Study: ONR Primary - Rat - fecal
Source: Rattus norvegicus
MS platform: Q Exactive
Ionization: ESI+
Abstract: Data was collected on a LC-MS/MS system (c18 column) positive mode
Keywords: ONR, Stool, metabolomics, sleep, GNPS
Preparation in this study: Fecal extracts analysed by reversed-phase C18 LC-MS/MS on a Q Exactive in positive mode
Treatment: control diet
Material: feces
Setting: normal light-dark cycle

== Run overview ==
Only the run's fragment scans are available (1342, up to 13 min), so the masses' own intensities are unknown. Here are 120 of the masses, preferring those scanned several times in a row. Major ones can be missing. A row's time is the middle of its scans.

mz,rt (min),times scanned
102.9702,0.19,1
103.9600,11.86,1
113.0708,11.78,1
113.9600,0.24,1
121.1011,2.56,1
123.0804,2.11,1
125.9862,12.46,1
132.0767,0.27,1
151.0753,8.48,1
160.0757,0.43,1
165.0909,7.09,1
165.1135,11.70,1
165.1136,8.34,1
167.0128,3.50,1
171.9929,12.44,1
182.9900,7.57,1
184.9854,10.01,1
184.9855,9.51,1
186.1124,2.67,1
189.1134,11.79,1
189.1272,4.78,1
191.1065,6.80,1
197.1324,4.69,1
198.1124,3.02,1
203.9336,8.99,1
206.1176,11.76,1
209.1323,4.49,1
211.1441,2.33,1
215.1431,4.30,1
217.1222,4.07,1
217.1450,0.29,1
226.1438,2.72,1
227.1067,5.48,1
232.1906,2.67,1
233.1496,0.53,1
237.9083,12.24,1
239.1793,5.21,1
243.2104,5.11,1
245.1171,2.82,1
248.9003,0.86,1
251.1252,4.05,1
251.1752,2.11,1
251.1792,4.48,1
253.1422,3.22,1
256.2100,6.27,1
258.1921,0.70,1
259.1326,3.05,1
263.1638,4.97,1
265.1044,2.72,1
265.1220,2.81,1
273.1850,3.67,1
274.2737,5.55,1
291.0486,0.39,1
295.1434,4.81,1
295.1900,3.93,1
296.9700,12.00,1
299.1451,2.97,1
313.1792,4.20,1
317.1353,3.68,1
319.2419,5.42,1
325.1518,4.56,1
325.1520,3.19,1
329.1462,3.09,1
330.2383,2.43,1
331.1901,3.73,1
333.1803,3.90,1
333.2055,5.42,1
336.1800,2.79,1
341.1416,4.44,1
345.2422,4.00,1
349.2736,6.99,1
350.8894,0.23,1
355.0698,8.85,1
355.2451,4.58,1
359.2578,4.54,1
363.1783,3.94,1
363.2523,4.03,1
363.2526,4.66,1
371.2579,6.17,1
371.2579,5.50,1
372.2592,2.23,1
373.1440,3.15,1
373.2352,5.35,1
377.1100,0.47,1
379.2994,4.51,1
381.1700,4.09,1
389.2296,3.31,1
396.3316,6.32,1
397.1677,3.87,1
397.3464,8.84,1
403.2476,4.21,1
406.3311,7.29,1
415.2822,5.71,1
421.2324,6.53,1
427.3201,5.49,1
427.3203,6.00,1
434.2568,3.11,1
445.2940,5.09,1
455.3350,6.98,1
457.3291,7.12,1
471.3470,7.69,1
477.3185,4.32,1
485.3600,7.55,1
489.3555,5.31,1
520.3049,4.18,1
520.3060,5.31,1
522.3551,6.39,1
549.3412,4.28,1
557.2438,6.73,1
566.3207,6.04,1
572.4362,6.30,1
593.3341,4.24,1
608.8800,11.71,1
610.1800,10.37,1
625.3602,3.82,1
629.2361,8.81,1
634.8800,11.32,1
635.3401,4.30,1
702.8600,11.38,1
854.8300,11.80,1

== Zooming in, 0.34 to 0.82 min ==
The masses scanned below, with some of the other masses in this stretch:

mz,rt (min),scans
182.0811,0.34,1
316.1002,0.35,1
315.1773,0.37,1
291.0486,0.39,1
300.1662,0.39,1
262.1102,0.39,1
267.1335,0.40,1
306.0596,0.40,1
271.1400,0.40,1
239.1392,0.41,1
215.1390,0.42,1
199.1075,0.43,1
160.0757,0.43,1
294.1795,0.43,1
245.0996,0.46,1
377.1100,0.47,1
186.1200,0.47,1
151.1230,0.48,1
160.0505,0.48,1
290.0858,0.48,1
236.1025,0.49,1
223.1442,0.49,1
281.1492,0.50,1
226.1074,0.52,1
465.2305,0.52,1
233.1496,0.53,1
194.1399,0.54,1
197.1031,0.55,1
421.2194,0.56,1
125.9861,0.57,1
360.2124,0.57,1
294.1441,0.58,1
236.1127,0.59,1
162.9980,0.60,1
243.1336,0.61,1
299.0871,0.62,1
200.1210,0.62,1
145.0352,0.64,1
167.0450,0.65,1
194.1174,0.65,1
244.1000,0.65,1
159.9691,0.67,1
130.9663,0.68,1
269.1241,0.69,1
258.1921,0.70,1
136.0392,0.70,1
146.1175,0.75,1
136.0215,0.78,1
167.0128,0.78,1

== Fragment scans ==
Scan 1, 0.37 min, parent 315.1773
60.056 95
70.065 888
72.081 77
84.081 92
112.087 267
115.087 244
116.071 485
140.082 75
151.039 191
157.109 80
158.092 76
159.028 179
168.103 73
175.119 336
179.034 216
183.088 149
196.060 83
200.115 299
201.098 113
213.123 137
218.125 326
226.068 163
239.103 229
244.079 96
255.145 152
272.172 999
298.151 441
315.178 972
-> C12H23N6O4+; most likely C12H22N6O4 as [M+H]+. No structure assigned. Confidence 0.99. Likely class: Polypeptides.
Peak assignments:
70.065 C4H8N+
72.081 C4H10N+
84.081 C5H10N+
112.087 C5H10N3+
115.087 C5H11N2O+
116.071 C5H10NO2+
140.082 C6H10N3O+
151.039 C8H7O3+
157.109 C6H13N4O+
158.092 C6H12N3O2+
159.028 C4H5N3O4+•
168.103 C9H14NO2+
175.119 C6H15N4O2+
183.088 C7H11N4O2+
196.060 C9H10NO4+
200.115 C7H14N5O2+
201.098 C7H13N4O3+
213.123 C10H17N2O3+
218.125 C7H16N5O3+ (loss of C5H7NO)
255.145 C11H19N4O3+ (loss of CH4N2O)
272.172 C11H22N5O3+ (loss of HNCO)
298.151 C12H20N5O4+ (loss of NH3)
315.178 C12H23N6O4+ precursor

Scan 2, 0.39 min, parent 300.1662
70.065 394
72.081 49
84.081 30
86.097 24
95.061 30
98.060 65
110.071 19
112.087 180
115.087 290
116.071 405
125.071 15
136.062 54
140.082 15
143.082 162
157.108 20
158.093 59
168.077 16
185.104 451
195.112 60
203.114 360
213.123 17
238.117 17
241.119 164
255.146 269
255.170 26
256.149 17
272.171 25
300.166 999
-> C12H22N5O4+; most likely C12H21N5O4 as [M+H]+. No structure assigned. Confidence 0.97.
Ranked candidates for C12H21N5O4 [M+H]+:
N=C(N)NCCCC(NC=O)C(=O)N1CCCC1C(=O)O (in silico), p=15%
not listed, p=85%
Peak assignments:
70.065 C4H8N+
72.081 C4H10N+
84.081 C5H10N+
86.097 C5H12N+
95.061 C5H7N2+
98.060 C5H8NO+
110.071 C5H8N3+
112.087 C5H10N3+
115.087 C5H11N2O+
116.071 C5H10NO2+
136.062 C5H6N5+
143.082 C6H11N2O2+
157.108 C6H13N4O+
158.093 C6H12N3O2+
185.104 C7H13N4O2+
195.112 C10H15N2O2+
203.114 C7H15N4O3+ (loss of C5H7NO)
241.119 C11H17N2O4+ (loss of CH5N3)
255.146 C11H19N4O3+ (loss of CH3NO)
272.171 C11H22N5O3+ (loss of CO)
300.166 C12H22N5O4+ precursor

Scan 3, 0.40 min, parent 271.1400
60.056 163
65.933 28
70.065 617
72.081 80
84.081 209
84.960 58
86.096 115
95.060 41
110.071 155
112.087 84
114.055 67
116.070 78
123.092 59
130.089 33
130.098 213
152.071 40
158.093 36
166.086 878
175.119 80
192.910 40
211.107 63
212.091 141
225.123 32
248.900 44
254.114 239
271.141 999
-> Ion formula C11H19N4O4+; adduct and structure open. Confidence 0.99.
Peak assignments:
70.065 C4H8N+
72.081 C4H10N+
84.081 C5H10N+
86.096 C5H12N+
95.060 C5H7N2+
110.071 C5H8N3+
112.087 C5H10N3+
114.055 C5H8NO2+
116.070 C5H10NO2+
123.092 C7H11N2+
130.098 C5H12N3O+
152.071 C8H10NO2+
158.093 C6H12N3O2+
166.086 C9H12NO2+
175.119 C6H15N4O2+ (loss of C5H4O2)
211.107 C10H15N2O3+ (loss of CH4N2O)
212.091 C10H14NO4+ (loss of CH5N3)
254.114 C11H16N3O4+ (loss of NH3)
271.141 C11H19N4O4+ precursor

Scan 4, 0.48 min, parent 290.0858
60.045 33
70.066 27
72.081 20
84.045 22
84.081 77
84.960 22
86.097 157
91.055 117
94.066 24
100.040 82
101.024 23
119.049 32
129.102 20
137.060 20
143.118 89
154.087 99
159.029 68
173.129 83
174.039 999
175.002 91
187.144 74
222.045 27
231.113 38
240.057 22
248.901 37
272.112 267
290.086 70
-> C10H13N5NaO4+; most likely C10H13N5O4 as [M+Na]+. No structure assigned. Confidence 0.94.
Ranked candidates for C10H13N5O4 [M+Na]+:
2'-Deoxyguanosine, N=c1nc(O)c2ncn(C3CC(O)C(CO)O3)c2[nH]1, p=15%
Nc1nc(=O)c2ncn(C3OC(CO)CC3O)c2[nH]1, p=4%
not listed, p=81%
Peak assignments:
84.081 C5H10N+
91.055 C7H7+
100.040 C4H6NO2+
154.087 C8H12NO2+
174.039 C5H5N5NaO+
290.086 C10H13N5NaO4+ precursor

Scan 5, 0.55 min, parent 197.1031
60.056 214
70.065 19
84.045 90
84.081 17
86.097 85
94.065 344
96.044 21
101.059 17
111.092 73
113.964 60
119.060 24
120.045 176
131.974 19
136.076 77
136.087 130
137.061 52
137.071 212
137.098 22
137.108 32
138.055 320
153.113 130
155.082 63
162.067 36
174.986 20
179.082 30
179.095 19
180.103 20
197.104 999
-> Best ion formula, uncertain: C8H13N4O2+. Confidence 0.75.
Peak assignments:
70.065 C4H8N+
84.045 C4H6NO+
84.081 C5H10N+
86.097 C5H12N+
94.065 C6H8N+
96.044 C5H6NO+
101.059 C5H9O2+ (loss of C3H4N4)
111.092 C6H11N2+ (loss of C2H2N2O2)
119.060 C7H7N2+ (loss of CH6N2O2)
120.045 C7H6NO+ (loss of CH7N3O)
136.087 C7H10N3+ (loss of CH3NO2)
137.071 C7H9N2O+ (loss of CH4N2O)
138.055 C7H8NO2+ (loss of CH5N3)
153.113 C7H13N4+ (loss of CO2)
155.082 C7H11N2O2+ (loss of CH2N2)
162.067 C8H8N3O+ (loss of H2O + NH3)
197.104 C8H13N4O2+ precursor

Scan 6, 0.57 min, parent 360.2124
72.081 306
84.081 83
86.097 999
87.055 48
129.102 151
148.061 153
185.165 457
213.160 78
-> C16H30N3O6+; most likely C16H29N3O6 as [M+H]+. No structure assigned. Confidence 0.97.
Ranked candidates for C16H29N3O6 [M+H]+:
Ile-Val-Glu, CCC(C)C(N)C(=O)NC(C(=O)NC(CCC(=O)O)C(=O)O)C(C)C, p=48%
Leu-Val-Glu, CC(C)CC(N)C(=O)NC(C(=O)NC(CCC(=O)O)C(=O)O)C(C)C, p=6%
Val-Ile-Glu, CCC(C)C(NC(=O)C(N)C(C)C)C(=O)NC(CCC(=O)O)C(=O)O, p=4%
not listed, p=42%
Peak assignments:
72.081 C4H10N+
84.081 C5H10N+
86.097 C5H12N+
87.055 C3H7N2O+
129.102 C6H13N2O+
148.061 C5H10NO4+
185.165 C10H21N2O+
213.160 C11H21N2O2+

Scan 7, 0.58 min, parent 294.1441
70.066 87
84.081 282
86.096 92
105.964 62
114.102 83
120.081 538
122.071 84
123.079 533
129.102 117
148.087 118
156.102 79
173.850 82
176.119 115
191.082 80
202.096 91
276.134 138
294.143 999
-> Best ion formula, uncertain: C14H20N3O4+. This ion alone may not settle the call. Confidence 0.55.
Peak assignments:
70.066 C4H8N+
84.081 C5H10N+
86.096 C5H12N+
114.102 C5H12N3+
120.081 C8H10N+
122.071 C6H8N3+
123.079 C6H9N3+•
129.102 C6H13N2O+
148.087 C8H10N3+
156.102 C8H14NO2+
176.119 C10H14N3+
191.082 C10H11N2O2+
276.134 C14H18N3O3+ (loss of H2O)
294.143 C14H20N3O4+ precursor

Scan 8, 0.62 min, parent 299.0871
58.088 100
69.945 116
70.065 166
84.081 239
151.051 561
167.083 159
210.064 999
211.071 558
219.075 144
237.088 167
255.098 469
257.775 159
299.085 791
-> Level 4: C12H14N2O7 | [M+H]+.
Peak assignments:
70.065 C4H8N+
84.081 C5H10N+
151.051 C7H7N2O2+
210.064 C9H10N2O4+•
211.071 C9H11N2O4+ (loss of C3H4O3)
237.088 C11H13N2O4+ (loss of CH2O3)
255.098 C11H15N2O5+ (loss of CO2)
299.085 C12H15N2O7+ precursor

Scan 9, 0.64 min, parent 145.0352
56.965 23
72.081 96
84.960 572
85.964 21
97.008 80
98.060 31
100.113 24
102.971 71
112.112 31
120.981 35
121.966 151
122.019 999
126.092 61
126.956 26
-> Formula: undetermined. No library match.

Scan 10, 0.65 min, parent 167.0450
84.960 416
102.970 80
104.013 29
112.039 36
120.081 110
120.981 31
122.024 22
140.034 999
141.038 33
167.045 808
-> C7H7N2O3+; most likely C7H6N2O3 as [M+H]+. No structure assigned. Confidence 0.99.
Ranked candidates for C7H6N2O3 [M+H]+:
6-carbamoylpyridine-2-carboxylic acid, NC(=O)c1cccc(C(=O)O)n1, p=12%
2-carbamoylpyridine-4-carboxylic acid, NC(=O)c1cc(C(=O)O)ccn1, p=8%
not listed, p=80%
Peak assignments:
140.034 C6H6NO3+ (loss of HCN)
167.045 C7H7N2O3+ precursor

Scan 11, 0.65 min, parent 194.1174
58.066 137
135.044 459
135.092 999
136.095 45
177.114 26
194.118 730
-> Best ion formula, uncertain: C11H16NO2+.

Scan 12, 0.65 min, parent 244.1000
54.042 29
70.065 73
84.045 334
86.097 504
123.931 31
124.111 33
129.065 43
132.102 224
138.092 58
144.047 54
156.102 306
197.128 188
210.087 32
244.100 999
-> Candidate ion formulas, none certain: C11H18NO3S+ 0.77. The first would be C11H17NO3S as [M+H]+. Under C11H18NO3S+: fragment formulas: 156.102 C8H14NO2+, 144.047 C6H10NOS+, 138.092 C8H12NO+, 132.102 C6H14NO2+, 124.111 C8H14N+, 86.097 C5H12N+, 84.045 C4H6NO+, 70.065 C4H8N+. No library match.

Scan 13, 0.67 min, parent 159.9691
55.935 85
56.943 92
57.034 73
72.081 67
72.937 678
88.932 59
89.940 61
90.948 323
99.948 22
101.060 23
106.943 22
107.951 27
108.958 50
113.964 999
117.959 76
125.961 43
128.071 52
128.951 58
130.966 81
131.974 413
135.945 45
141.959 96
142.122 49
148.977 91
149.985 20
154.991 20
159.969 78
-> Likely inorganic or metal-containing ion. Confidence 0.80.

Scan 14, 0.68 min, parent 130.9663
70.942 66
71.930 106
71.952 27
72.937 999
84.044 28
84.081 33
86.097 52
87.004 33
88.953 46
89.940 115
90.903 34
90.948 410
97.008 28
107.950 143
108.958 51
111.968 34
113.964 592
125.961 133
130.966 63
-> Likely inorganic or metal-containing ion. Confidence 0.80.

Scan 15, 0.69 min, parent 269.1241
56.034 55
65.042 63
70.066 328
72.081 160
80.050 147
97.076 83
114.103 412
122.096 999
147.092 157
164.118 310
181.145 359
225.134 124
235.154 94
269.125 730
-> Mass differences fit CO2 to 225.134. Candidate ion formulas, none certain: C11H17N4O4+ 0.80. The first would be C11H16N4O4 as [M+H]+. Under C11H17N4O4+: assigned product ions: 225.134 C10H17N4O2+, 181.145 C9H17N4+, 164.118 C9H14N3+, 147.092 C9H11N2+, 122.096 C8H12N+, 114.103 C5H12N3+, 97.076 C5H9N2+, 80.050 C5H6N+, 72.081 C4H10N+, 70.066 C4H8N+. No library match.

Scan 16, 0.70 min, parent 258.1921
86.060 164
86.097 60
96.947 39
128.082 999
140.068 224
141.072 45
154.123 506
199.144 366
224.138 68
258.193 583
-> C11H24N5O2+; most likely C11H23N5O2 as [M+H]+. No structure assigned. Confidence 0.86. Likely class: Carboxylic acids and derivatives.
Ranked candidates for C11H23N5O2 [M+H]+:
CC(C)CC(NC(=O)CCCN=C(N)N)C(N)=O (in silico), p=12%
CCC(C)C(NC(=O)CCCN=C(N)N)C(N)=O (in silico), p=5%
not listed, p=83%
Peak assignments:
86.060 C4H8NO+
86.097 C5H12N+
128.082 C5H10N3O+
140.068 C5H8N4O+•
154.123 C9H16NO+
199.144 C10H19N2O2+ (loss of CH5N3)
258.193 C11H24N5O2+ precursor

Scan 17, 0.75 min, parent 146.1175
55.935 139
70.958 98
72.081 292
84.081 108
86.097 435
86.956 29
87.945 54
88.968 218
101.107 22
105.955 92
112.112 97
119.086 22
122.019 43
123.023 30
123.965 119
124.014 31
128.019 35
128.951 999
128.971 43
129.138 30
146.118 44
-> Ion formula C7H16NO2+; adduct and structure open. Much of the strong signal is not assigned to this ion.

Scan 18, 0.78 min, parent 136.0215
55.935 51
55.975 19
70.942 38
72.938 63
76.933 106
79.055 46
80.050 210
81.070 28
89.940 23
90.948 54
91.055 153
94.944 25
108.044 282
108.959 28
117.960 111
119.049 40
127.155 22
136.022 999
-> Likely inorganic or metal-containing ion. A better scan would help confirm this. Confidence 0.78.

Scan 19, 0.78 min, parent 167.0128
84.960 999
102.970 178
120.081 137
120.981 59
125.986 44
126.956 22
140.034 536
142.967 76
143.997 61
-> Likely calcium adduct ion: CaC5H7N2O2+. Confidence 0.86.

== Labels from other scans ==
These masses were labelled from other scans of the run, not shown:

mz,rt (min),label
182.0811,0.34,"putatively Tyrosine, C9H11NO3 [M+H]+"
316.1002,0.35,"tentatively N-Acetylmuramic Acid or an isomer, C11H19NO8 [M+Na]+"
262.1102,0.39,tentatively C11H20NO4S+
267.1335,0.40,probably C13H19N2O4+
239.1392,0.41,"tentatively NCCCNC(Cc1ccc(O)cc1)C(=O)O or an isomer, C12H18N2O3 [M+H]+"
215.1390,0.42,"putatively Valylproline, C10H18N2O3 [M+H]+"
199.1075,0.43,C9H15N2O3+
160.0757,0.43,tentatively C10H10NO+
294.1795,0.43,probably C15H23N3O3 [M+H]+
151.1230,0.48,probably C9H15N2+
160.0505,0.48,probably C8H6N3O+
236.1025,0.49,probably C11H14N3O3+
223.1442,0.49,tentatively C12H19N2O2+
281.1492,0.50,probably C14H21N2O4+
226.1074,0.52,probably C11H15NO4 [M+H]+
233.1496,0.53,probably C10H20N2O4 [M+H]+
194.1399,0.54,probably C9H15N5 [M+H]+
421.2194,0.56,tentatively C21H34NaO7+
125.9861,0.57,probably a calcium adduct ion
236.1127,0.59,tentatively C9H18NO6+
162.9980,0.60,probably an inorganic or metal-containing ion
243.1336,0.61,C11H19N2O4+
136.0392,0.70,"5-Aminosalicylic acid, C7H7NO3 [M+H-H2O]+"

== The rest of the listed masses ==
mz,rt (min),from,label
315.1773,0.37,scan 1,probably C12H22N6O4 [M+H]+
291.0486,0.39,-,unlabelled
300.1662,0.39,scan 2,probably C12H21N5O4 [M+H]+
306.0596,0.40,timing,probably [M+K]+ of the molecule that gives 290.0858 (C10H13N5O4)
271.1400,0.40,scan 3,C11H19N4O4+
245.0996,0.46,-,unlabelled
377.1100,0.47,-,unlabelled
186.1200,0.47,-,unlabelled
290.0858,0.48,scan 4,probably C10H13N5O4 [M+Na]+
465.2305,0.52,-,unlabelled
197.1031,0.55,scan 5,tentatively C8H13N4O2+
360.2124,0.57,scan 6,probably C16H29N3O6 [M+H]+
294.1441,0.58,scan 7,tentatively C14H20N3O4+
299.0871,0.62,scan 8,probably C12H14N2O7 [M+H]+
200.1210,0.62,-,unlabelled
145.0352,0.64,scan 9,unlabelled
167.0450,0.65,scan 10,probably C7H6N2O3 [M+H]+
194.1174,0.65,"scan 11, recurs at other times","tentatively C11H16NO2+ (perhaps background, or a peak's tail)"
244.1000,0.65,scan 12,unlabelled
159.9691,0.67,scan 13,probably an inorganic or metal-containing ion
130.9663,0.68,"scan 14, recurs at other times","probably an inorganic or metal-containing ion (perhaps background, or a peak's tail)"
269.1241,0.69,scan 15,unlabelled
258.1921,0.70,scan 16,probably C11H23N5O2 [M+H]+
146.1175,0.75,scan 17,probably C7H16NO2+ (the spectrum may be mixed)
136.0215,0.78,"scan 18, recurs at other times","probably an inorganic or metal-containing ion (perhaps background, or a peak's tail)"
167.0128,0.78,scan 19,probably a calcium adduct ion

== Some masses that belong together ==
- At 0.48 min, 2 masses probably come from one molecule, C10H13N5O4: 290.0858 [M+Na]+ and 306.0596 [M+K]+.